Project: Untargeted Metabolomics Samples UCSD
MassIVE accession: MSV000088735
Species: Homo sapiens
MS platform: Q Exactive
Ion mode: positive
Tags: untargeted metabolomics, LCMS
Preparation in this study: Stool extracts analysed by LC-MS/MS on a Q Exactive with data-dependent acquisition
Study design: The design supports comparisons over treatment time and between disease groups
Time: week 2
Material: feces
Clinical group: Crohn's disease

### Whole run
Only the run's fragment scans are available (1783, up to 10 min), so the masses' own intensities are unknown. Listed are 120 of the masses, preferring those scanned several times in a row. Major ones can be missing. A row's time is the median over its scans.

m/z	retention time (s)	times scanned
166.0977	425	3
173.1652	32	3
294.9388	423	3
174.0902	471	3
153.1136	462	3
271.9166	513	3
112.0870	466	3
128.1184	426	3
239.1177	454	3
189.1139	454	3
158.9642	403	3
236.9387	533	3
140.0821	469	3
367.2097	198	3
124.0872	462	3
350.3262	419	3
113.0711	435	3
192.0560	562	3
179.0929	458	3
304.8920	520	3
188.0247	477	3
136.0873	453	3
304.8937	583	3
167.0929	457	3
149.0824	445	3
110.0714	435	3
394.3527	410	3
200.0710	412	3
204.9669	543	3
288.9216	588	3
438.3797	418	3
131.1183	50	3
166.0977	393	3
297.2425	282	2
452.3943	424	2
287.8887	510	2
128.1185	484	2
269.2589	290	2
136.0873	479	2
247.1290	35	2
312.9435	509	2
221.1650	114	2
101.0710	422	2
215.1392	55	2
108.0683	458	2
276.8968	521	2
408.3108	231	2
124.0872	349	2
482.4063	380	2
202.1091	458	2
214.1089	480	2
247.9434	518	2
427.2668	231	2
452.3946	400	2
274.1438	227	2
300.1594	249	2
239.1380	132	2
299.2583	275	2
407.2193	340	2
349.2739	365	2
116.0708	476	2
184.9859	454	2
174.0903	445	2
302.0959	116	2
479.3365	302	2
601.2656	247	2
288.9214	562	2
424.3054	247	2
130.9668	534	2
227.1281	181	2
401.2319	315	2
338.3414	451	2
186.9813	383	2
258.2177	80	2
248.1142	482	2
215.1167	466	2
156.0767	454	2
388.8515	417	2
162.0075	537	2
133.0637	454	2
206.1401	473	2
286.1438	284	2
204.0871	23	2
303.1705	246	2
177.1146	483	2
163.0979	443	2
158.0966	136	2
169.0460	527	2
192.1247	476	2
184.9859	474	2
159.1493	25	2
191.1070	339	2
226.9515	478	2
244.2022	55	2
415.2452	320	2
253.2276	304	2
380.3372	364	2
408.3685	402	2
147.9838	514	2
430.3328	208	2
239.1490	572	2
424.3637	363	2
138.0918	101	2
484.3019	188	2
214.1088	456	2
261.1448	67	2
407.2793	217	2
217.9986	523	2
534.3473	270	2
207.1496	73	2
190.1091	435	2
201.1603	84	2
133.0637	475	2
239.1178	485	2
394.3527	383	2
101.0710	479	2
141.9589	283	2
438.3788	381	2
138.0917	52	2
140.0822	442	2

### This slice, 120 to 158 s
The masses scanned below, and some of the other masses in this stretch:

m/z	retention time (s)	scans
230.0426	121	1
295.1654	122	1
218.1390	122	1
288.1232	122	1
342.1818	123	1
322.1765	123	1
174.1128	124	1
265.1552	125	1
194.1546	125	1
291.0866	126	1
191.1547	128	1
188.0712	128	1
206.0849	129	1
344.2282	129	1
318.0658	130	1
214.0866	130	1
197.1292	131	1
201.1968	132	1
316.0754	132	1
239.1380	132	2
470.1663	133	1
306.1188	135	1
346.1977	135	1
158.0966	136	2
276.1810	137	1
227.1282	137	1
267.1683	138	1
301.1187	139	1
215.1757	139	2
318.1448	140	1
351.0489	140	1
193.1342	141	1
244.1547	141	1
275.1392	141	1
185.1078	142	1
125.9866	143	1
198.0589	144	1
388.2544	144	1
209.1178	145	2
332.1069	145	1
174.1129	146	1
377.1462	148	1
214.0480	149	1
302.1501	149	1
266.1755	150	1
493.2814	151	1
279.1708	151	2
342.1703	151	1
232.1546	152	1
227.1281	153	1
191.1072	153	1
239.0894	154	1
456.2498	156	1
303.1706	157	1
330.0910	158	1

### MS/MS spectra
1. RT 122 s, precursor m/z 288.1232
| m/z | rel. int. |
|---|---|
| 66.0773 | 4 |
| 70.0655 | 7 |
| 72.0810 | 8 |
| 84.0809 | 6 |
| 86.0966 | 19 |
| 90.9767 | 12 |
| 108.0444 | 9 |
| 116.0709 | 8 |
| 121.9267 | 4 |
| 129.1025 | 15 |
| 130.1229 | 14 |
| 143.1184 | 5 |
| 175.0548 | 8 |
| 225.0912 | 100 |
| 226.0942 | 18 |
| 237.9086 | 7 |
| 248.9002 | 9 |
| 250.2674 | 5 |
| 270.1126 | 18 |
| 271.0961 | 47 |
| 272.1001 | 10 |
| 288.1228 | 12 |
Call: Ion formula C16H18NO4+; adduct and structure open. Confidence 0.96.
Fragment ions: 288.1228 C16H18NO4+ (precursor); 271.0961 C16H15O4+ (NH3 lost); 270.1126 C16H16NO3+ (H2O lost); 225.0912 C15H13O2+ (CH5NO2 lost); 116.0709 C5H10NO2+; 108.0444 C6H6NO+; 86.0966 C5H12N+; 84.0809 C5H10N+; 72.0810 C4H10N+; 70.0655 C4H8N+

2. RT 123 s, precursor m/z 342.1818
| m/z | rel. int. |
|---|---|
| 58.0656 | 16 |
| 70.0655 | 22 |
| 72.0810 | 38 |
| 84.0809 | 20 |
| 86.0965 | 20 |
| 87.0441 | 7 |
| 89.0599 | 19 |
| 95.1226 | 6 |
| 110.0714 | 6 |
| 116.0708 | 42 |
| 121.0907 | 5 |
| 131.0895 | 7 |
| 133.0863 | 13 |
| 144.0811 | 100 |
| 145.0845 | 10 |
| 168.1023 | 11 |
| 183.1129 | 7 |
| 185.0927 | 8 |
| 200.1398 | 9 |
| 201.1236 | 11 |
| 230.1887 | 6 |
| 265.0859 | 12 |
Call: Fragments with one fitting formula: 144.0811 C10H10N+, 133.0863 C6H13O3+, 116.0708 C5H10NO2+, 110.0714 C5H8N3+, 89.0599 C4H9O2+, 87.0441 C4H7O2+, 86.0965 C5H12N+, 84.0809 C5H10N+, 72.0810 C4H10N+, 70.0655 C4H8N+, 58.0656 C3H8N+. Often a marker: 89.0599 (polyethylene glycol unit), 86.0965 (leucine or isoleucine immonium), 84.0809 (lysine or pipecolate immonium); isomers are possible. No confident formula. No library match.

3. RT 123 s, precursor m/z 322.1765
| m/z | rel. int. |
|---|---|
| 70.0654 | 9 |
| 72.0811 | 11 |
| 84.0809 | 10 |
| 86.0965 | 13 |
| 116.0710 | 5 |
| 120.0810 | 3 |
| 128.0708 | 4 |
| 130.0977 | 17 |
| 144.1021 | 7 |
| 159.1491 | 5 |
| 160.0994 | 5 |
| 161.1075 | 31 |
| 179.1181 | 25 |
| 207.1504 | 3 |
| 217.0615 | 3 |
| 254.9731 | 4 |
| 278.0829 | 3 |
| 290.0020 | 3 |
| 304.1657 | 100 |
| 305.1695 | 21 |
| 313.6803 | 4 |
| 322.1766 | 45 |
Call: Ion formula probably C16H24N3O4+. Another ion of the same compound would help confirm this. Confidence 0.70.
Fragment ions: 322.1766 C16H24N3O4+ (precursor); 304.1657 C16H22N3O3+ (H2O lost); 179.1181 C10H15N2O+; 161.1075 C10H13N2+; 159.1491 C8H19N2O+; 144.1021 C7H14NO2+; 130.0977 C5H12N3O+; 116.0710 C5H10NO2+; 86.0965 C5H12N+; 84.0809 C5H10N+; 72.0811 C4H10N+; 70.0654 C4H8N+

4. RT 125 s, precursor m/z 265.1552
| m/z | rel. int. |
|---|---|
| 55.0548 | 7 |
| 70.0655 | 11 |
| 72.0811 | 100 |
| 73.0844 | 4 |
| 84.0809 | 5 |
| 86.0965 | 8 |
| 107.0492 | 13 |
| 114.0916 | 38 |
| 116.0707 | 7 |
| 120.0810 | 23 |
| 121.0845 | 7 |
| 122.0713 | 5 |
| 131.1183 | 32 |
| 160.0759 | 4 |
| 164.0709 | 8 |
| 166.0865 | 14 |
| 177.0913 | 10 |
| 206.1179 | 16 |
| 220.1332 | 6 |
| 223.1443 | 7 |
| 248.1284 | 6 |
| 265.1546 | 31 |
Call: Ion formula C14H21N2O3+; adduct and structure open. Confidence 1.00. Class: Carboxylic acids and derivatives.
Fragment ions: 265.1546 C14H21N2O3+ (precursor); 248.1284 C14H18NO3+ (NH3 lost); 223.1443 C12H19N2O2+ (C2H2O lost); 220.1332 C13H18NO2+ (CH3NO lost); 206.1179 C12H16NO2+ (C2H5NO lost); 177.0913 C11H13O2+ (C3H8N2O lost); 166.0865 C9H12NO2+ (C5H9NO lost); 164.0709 C9H10NO2+; 160.0759 C10H10NO+; 131.1183 C6H15N2O+; 120.0810 C8H10N+; 116.0707 C5H10NO2+; 114.0916 C6H12NO+; 107.0492 C7H7O+; 86.0965 C5H12N+; 84.0809 C5H10N+; 72.0811 C4H10N+; 70.0655 C4H8N+; 55.0548 C4H7+

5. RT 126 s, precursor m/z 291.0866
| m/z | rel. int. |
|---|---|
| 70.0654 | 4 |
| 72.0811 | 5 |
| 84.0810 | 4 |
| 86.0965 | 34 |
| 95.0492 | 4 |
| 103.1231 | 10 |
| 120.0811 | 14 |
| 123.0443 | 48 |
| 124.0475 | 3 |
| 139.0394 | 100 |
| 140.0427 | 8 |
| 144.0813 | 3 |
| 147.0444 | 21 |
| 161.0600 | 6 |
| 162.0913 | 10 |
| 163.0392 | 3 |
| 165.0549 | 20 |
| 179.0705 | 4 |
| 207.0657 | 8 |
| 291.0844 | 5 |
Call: Fragments with one fitting formula: 139.0394 C7H7O3+, 123.0443 C7H7O2+, 120.0811 C8H10N+, 103.1231 C5H15N2+, 86.0965 C5H12N+, 72.0811 C4H10N+. Often a marker: 86.0965 (leucine or isoleucine immonium); isomers are possible. No confident formula. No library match.

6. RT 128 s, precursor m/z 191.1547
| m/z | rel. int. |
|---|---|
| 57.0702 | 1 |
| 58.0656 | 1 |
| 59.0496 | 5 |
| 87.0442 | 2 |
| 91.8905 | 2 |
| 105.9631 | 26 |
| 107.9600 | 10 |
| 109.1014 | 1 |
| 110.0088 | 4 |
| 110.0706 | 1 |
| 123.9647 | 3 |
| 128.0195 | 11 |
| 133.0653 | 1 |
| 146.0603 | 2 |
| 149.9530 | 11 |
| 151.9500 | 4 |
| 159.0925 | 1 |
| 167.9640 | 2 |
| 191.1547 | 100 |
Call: No confident formula. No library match.

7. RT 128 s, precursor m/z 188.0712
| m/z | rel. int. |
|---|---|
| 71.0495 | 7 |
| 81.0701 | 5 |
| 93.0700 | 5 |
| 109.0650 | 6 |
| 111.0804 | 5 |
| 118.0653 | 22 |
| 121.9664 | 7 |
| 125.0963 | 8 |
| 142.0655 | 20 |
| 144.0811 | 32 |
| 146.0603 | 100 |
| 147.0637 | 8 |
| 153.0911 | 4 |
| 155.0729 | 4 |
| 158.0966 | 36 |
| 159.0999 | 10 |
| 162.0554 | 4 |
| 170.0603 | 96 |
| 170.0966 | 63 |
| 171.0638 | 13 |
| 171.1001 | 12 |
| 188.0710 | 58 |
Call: Ion formula C11H10NO2+; adduct and structure open. Possibly formed in the source. Confidence 0.99.
Fragment ions: 188.0710 C11H10NO2+ (precursor); 170.0603 C11H8NO+ (H2O lost); 146.0603 C9H8NO+ (C2H2O lost); 144.0811 C10H10N+ (CO2 lost); 142.0655 C10H8N+ (CH2O2 lost); 118.0653 C8H8N+ (C3H2O2 lost)

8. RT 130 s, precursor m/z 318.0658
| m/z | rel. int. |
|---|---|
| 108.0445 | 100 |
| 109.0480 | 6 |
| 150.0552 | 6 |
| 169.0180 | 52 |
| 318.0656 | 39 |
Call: Fragments with one fitting formula: 108.0445 C6H6NO+. No confident formula. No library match.

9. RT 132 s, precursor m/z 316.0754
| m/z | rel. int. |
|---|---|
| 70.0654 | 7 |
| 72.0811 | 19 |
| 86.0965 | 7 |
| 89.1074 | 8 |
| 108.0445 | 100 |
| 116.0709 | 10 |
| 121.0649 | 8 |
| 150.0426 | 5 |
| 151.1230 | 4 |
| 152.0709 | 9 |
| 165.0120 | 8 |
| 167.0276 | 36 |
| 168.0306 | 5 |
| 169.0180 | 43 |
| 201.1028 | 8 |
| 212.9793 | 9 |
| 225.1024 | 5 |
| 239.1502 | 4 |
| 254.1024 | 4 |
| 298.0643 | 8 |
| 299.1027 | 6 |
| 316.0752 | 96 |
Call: Likely formula C15H13N3O3S ([M+H]+, ion C15H14N3O3S+). Confidence 0.79.
Fragment ions: 316.0752 C15H14N3O3S+ (precursor); 298.0643 C15H12N3O2S+ (H2O lost); 225.1024 C14H13N2O+ (CHNO2S lost); 201.1028 C12H13N2O+; 167.0276 C7H7N2OS+; 165.0120 C7H5N2OS+; 152.0709 C8H10NO2+; 121.0649 C8H9O+; 108.0445 C6H6NO+; 70.0654 C4H8N+

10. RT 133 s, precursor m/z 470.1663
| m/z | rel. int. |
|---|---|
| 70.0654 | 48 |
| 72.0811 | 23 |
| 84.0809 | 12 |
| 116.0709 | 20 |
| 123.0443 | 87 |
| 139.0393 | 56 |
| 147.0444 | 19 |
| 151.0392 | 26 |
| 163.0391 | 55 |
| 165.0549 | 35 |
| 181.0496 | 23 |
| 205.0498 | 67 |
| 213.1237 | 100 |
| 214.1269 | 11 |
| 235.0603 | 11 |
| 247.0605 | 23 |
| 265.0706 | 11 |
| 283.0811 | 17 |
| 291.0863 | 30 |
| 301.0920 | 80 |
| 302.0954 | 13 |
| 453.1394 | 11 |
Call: Ion formula C21H28NO11+; adduct and structure open. Confidence 1.00. Class: Flavonoids.
Fragment ions: 453.1394 C21H25O11+ (NH3 lost); 301.0920 C13H17O8+; 291.0863 C15H15O6+; 283.0811 C13H15O7+; 265.0706 C13H13O6+; 247.0605 C13H11O5+; 235.0603 C12H11O5+; 205.0498 C11H9O4+; 181.0496 C9H9O4+; 165.0549 C9H9O3+; 163.0391 C9H7O3+; 151.0392 C8H7O3+; 147.0444 C9H7O2+; 139.0393 C7H7O3+; 123.0443 C7H7O2+

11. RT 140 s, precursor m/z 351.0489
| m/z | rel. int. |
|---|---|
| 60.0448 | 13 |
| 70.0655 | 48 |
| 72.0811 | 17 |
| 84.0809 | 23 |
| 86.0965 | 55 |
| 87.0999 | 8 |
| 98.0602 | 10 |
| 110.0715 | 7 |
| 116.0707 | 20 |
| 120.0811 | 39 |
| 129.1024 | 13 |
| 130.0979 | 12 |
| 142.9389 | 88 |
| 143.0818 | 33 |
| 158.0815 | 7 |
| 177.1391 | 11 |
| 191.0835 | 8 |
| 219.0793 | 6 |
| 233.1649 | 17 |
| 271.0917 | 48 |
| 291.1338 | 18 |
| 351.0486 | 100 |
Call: Mass differences fit SO3 to 271.0917. Fragments with one fitting formula: 158.0815 C7H12NO3+, 143.0818 C6H11N2O2+, 129.1024 C6H13N2O+, 120.0811 C8H10N+, 116.0707 C5H10NO2+, 110.0715 C5H8N3+, 98.0602 C5H8NO+, 86.0965 C5H12N+, 84.0809 C5H10N+, 72.0811 C4H10N+, 70.0655 C4H8N+, 60.0448 C2H6NO+. Often a marker: 120.0811 (phenylalanine immonium), 86.0965 (leucine or isoleucine immonium), 84.0809 (lysine or pipecolate immonium); isomers are possible. No confident formula. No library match.

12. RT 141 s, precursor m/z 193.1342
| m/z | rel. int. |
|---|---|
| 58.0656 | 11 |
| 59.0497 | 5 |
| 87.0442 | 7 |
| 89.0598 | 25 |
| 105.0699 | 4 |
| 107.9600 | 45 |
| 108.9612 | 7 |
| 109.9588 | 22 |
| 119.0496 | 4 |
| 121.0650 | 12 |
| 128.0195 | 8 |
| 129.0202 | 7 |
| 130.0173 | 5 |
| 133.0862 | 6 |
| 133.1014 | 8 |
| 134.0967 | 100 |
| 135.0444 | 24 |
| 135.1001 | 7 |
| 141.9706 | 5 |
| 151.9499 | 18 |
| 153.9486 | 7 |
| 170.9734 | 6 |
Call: Likely formula C11H16N2O ([M+H]+, ion C11H17N2O+).

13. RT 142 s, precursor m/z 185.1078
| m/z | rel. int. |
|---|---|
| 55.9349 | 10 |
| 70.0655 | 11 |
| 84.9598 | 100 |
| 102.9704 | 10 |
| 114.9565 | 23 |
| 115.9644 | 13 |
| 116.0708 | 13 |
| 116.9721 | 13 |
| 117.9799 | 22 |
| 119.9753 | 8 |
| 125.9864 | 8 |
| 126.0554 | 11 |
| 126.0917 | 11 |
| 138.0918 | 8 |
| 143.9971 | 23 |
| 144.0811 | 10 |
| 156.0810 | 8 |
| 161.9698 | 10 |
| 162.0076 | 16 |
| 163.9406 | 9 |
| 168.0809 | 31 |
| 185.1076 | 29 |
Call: Ion formula probably C12H13N2+. This spectrum alone may not be enough to confirm it. Much of the strong signal is not assigned to this ion.

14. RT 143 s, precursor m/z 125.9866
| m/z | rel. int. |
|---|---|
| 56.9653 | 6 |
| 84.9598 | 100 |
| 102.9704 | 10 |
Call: Reads as calcium adduct ion (CaC3H4NO2+). Confidence 0.65.

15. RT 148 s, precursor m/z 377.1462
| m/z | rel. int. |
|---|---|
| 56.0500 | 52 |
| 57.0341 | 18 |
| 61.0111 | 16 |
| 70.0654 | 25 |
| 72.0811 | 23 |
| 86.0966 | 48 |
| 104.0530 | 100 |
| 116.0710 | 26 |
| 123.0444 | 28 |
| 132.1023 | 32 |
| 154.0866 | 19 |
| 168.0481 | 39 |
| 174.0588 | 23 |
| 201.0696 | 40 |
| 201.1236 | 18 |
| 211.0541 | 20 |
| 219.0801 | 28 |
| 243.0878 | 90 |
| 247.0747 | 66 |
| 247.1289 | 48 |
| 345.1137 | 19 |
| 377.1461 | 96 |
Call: Ion formula probably C17H21N4O6+. Confidence 0.68. Class: Pteridines and derivatives.
Fragment ions: 377.1461 C17H21N4O6+ (precursor); 247.0747 C15H9N3O+•; 201.1236 C9H17N2O3+; 154.0866 C8H12NO2+; 132.1023 C6H14NO2+; 123.0444 C7H7O2+; 116.0710 C5H10NO2+; 86.0966 C5H12N+; 72.0811 C4H10N+; 70.0654 C4H8N+; 57.0341 C3H5O+; 56.0500 C3H6N+

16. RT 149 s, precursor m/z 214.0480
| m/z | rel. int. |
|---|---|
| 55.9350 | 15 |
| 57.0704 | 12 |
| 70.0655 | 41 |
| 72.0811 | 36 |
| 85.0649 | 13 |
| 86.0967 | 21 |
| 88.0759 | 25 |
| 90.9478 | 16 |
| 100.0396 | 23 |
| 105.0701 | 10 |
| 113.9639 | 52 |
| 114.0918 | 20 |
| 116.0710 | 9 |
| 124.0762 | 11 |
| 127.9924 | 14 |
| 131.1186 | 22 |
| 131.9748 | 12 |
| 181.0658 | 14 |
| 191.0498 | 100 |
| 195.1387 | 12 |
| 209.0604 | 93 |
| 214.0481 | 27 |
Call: Ion formula probably C10H9NNaO3+. Another ion of the same compound would help confirm this. Much of the strong signal is not assigned to this ion.

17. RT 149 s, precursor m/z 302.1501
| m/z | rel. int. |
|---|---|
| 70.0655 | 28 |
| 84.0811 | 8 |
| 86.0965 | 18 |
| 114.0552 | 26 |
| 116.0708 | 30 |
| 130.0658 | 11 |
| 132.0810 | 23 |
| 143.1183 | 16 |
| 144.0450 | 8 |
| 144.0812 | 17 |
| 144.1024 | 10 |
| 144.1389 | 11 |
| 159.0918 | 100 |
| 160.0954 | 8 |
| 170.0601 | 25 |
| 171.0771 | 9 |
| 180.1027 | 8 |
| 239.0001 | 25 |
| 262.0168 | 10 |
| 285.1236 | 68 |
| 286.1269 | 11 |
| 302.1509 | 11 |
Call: Tentatively trp-pro, NC(Cc1c[nH]c2ccccc12)C(=O)N1CCCC1C(=O)O or a related isomer (C16H19N3O3, [M+H]+). Confidence 0.69. Class: Carboxylic acids and derivatives.
Fragment ions: 302.1509 C16H20N3O3+ (precursor); 285.1236 C16H17N2O3+ (NH3 lost); 180.1027 C10H14NO2+; 171.0771 C7H11N2O3+; 170.0601 C11H8NO+; 159.0918 C10H11N2+; 144.1024 C7H14NO2+; 144.0812 C10H10N+; 144.0450 C9H6NO+; 143.1183 C7H15N2O+; 132.0810 C9H10N+; 130.0658 C9H8N+; 116.0708 C5H10NO2+; 114.0552 C5H8NO2+; 86.0965 C5H12N+; 84.0811 C5H10N+; 70.0655 C4H8N+

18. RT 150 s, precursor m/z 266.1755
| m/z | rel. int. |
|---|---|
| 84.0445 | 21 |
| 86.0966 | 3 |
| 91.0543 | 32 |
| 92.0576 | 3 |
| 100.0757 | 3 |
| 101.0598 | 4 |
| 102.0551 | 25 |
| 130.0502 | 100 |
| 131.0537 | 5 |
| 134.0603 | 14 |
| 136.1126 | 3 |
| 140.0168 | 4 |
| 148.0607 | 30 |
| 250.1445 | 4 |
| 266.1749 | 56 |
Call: Ion formula probably C15H24NO3+. A better scan would help confirm this. Confidence 0.76.
Fragment ions: 266.1749 C15H24NO3+ (precursor); 134.0603 C8H8NO+; 130.0502 C5H8NO3+; 102.0551 C4H8NO2+; 101.0598 C5H9O2+; 91.0543 C7H7+; 84.0445 C4H6NO+

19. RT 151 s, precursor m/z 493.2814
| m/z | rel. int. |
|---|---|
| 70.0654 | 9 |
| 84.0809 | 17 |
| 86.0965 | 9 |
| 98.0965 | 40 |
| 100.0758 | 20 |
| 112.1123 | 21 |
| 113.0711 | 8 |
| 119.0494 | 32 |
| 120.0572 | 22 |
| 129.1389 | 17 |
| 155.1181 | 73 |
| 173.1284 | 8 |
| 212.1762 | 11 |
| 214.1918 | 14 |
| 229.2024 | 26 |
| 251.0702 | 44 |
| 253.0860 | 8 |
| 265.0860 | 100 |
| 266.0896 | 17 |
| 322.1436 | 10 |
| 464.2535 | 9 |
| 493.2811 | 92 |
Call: Tentatively O=C1C2c3cc(ccc3OC2c2ccc(O)cc2)C2CC(O)=NCCCN1CCCCNCCCN2 or a related isomer (C28H36N4O4, [M+H]+). Confidence 0.51.
Ranked candidates for C28H36N4O4 [M+H]+: 0.35 O=C1C2c3cc(ccc3OC2c2ccc(O)cc2)C2CC(O)=NCCCN1CCCCNCCCN2; 0.12 O=C1CC2NCCCNCCCCN(CCCN1)C(=O)C=Cc1ccc(O)c(c1)Oc1ccc2cc1; 0.11 O=C1CC2NCCCNCCCCN(CCCN1)C(=O)C1c3c(cccc32)OC1c1ccc(O)cc1; 0.06 O=C1CC2NCCCCNCCCN(CCCN1)C(=O)C1c3cc2ccc3OC1c1ccc(O)cc1; 0.36 not listed
Fragment ions: 493.2811 C28H37N4O4+ (precursor); 464.2535 C27H34N3O4+ (CH3N lost); 322.1436 C20H20NO3+; 265.0860 C17H13O3+; 253.0860 C16H13O3+; 251.0702 C16H11O3+; 229.2024 C11H25N4O+; 214.1918 C11H24N3O+; 212.1762 C11H22N3O+; 173.1284 C8H17N2O2+; 155.1181 C8H15N2O+; 129.1389 C7H17N2+; 120.0572 C8H8O+•; 119.0494 C8H7O+; 113.0711 C5H9N2O+; 112.1123 C7H14N+; 100.0758 C5H10NO+; 98.0965 C6H12N+; 86.0965 C5H12N+; 84.0809 C5H10N+; 70.0654 C4H8N+

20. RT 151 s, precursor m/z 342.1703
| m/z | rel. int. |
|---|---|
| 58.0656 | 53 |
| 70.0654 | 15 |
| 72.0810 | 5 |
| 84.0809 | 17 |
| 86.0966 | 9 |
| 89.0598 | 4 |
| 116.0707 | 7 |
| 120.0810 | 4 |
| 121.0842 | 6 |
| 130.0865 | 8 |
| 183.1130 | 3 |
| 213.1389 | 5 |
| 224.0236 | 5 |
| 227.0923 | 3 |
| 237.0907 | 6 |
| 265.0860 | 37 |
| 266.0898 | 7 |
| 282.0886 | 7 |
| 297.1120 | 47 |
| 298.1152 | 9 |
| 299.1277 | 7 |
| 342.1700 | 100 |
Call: Ion formula C20H24NO4+; adduct and structure open. Confidence 1.00. Class: Aporphines.
Fragment ions: 342.1700 C20H24NO4+ (precursor); 299.1277 C18H19O4+ (C2H5N lost); 297.1120 C18H17O4+ (C2H7N lost); 282.0886 C17H14O4+•; 265.0860 C17H13O3+; 237.0907 C16H13O2+; 130.0865 C6H12NO2+; 120.0810 C8H10N+; 116.0707 C5H10NO2+; 86.0966 C5H12N+; 84.0809 C5H10N+; 72.0810 C4H10N+; 70.0654 C4H8N+; 58.0656 C3H8N+

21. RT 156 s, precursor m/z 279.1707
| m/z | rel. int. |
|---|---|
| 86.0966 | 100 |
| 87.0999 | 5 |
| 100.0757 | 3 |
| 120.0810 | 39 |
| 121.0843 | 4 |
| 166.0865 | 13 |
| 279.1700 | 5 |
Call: Tentatively H-Leu-Phe-OH, CC(C)CC(N)C(=O)NC(Cc1ccccc1)C(=O)O or a related isomer (C15H22N2O3, [M+H]+). Confidence 0.53. Class: Carboxylic acids and derivatives.
Fragment ions: 279.1700 C15H23N2O3+ (precursor); 166.0865 C9H12NO2+; 120.0810 C8H10N+; 86.0966 C5H12N+

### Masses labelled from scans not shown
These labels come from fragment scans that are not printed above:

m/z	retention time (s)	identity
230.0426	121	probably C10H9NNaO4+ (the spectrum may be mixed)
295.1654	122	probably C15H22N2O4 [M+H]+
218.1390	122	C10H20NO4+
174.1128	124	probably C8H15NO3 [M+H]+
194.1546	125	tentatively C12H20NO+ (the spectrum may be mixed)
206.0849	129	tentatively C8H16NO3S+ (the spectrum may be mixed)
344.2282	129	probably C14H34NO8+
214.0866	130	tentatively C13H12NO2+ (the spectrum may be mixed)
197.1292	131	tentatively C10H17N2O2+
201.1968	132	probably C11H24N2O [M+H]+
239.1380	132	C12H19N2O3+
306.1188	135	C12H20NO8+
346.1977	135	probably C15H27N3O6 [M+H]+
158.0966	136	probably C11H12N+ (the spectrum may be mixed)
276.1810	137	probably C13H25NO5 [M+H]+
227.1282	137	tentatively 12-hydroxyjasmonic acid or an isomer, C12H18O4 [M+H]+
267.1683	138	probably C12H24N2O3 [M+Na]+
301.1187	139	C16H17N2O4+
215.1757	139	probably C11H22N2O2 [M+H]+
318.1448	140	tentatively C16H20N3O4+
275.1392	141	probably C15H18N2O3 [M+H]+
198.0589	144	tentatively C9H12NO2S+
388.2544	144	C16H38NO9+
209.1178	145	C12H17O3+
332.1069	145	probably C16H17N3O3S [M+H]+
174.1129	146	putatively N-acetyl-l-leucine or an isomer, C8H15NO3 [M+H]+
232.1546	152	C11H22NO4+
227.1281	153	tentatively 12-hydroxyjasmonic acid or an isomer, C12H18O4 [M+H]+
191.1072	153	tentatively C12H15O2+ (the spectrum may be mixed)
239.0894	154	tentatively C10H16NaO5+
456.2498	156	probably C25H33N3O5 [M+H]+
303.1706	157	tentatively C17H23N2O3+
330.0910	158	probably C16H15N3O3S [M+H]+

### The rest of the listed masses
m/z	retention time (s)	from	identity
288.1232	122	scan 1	C16H18NO4+
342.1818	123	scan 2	unlabelled
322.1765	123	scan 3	tentatively C16H24N3O4+
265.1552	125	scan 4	C14H21N2O3+
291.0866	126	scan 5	unlabelled
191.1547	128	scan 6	unlabelled
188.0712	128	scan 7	C11H10NO2+
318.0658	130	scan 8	unlabelled
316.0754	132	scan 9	probably C15H13N3O3S [M+H]+
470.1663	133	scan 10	C21H28NO11+
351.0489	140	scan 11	unlabelled
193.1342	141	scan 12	probably C11H16N2O [M+H]+
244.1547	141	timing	probably [M+NH4]+ of the molecule that gives 227.1282 (tentatively 12-hydroxyjasmonic acid or an isomer)
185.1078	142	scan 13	tentatively C12H13N2+ (the spectrum may be mixed)
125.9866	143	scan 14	probably a calcium adduct ion
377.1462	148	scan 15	tentatively C17H21N4O6+
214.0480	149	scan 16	tentatively C10H9NNaO3+ (the spectrum may be mixed)
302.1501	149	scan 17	tentatively trp-pro or an isomer, C16H19N3O3 [M+H]+
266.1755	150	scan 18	tentatively C15H24NO3+
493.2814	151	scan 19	tentatively O=C1C2c3cc(ccc3OC2c2ccc(O)cc2)C2CC(O)=NCCCN1CCCCNCCCN2 or an isomer, C28H36N4O4 [M+H]+
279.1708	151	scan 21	tentatively H-Leu-Phe-OH or an isomer, C15H22N2O3 [M+H]+
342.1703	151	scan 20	C20H24NO4+

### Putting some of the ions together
- At 137 s, 2 masses probably come from one molecule, tentatively 12-hydroxyjasmonic acid or an isomer (C12H18O4): 227.1282 [M+H]+ and 244.1547 [M+NH4]+.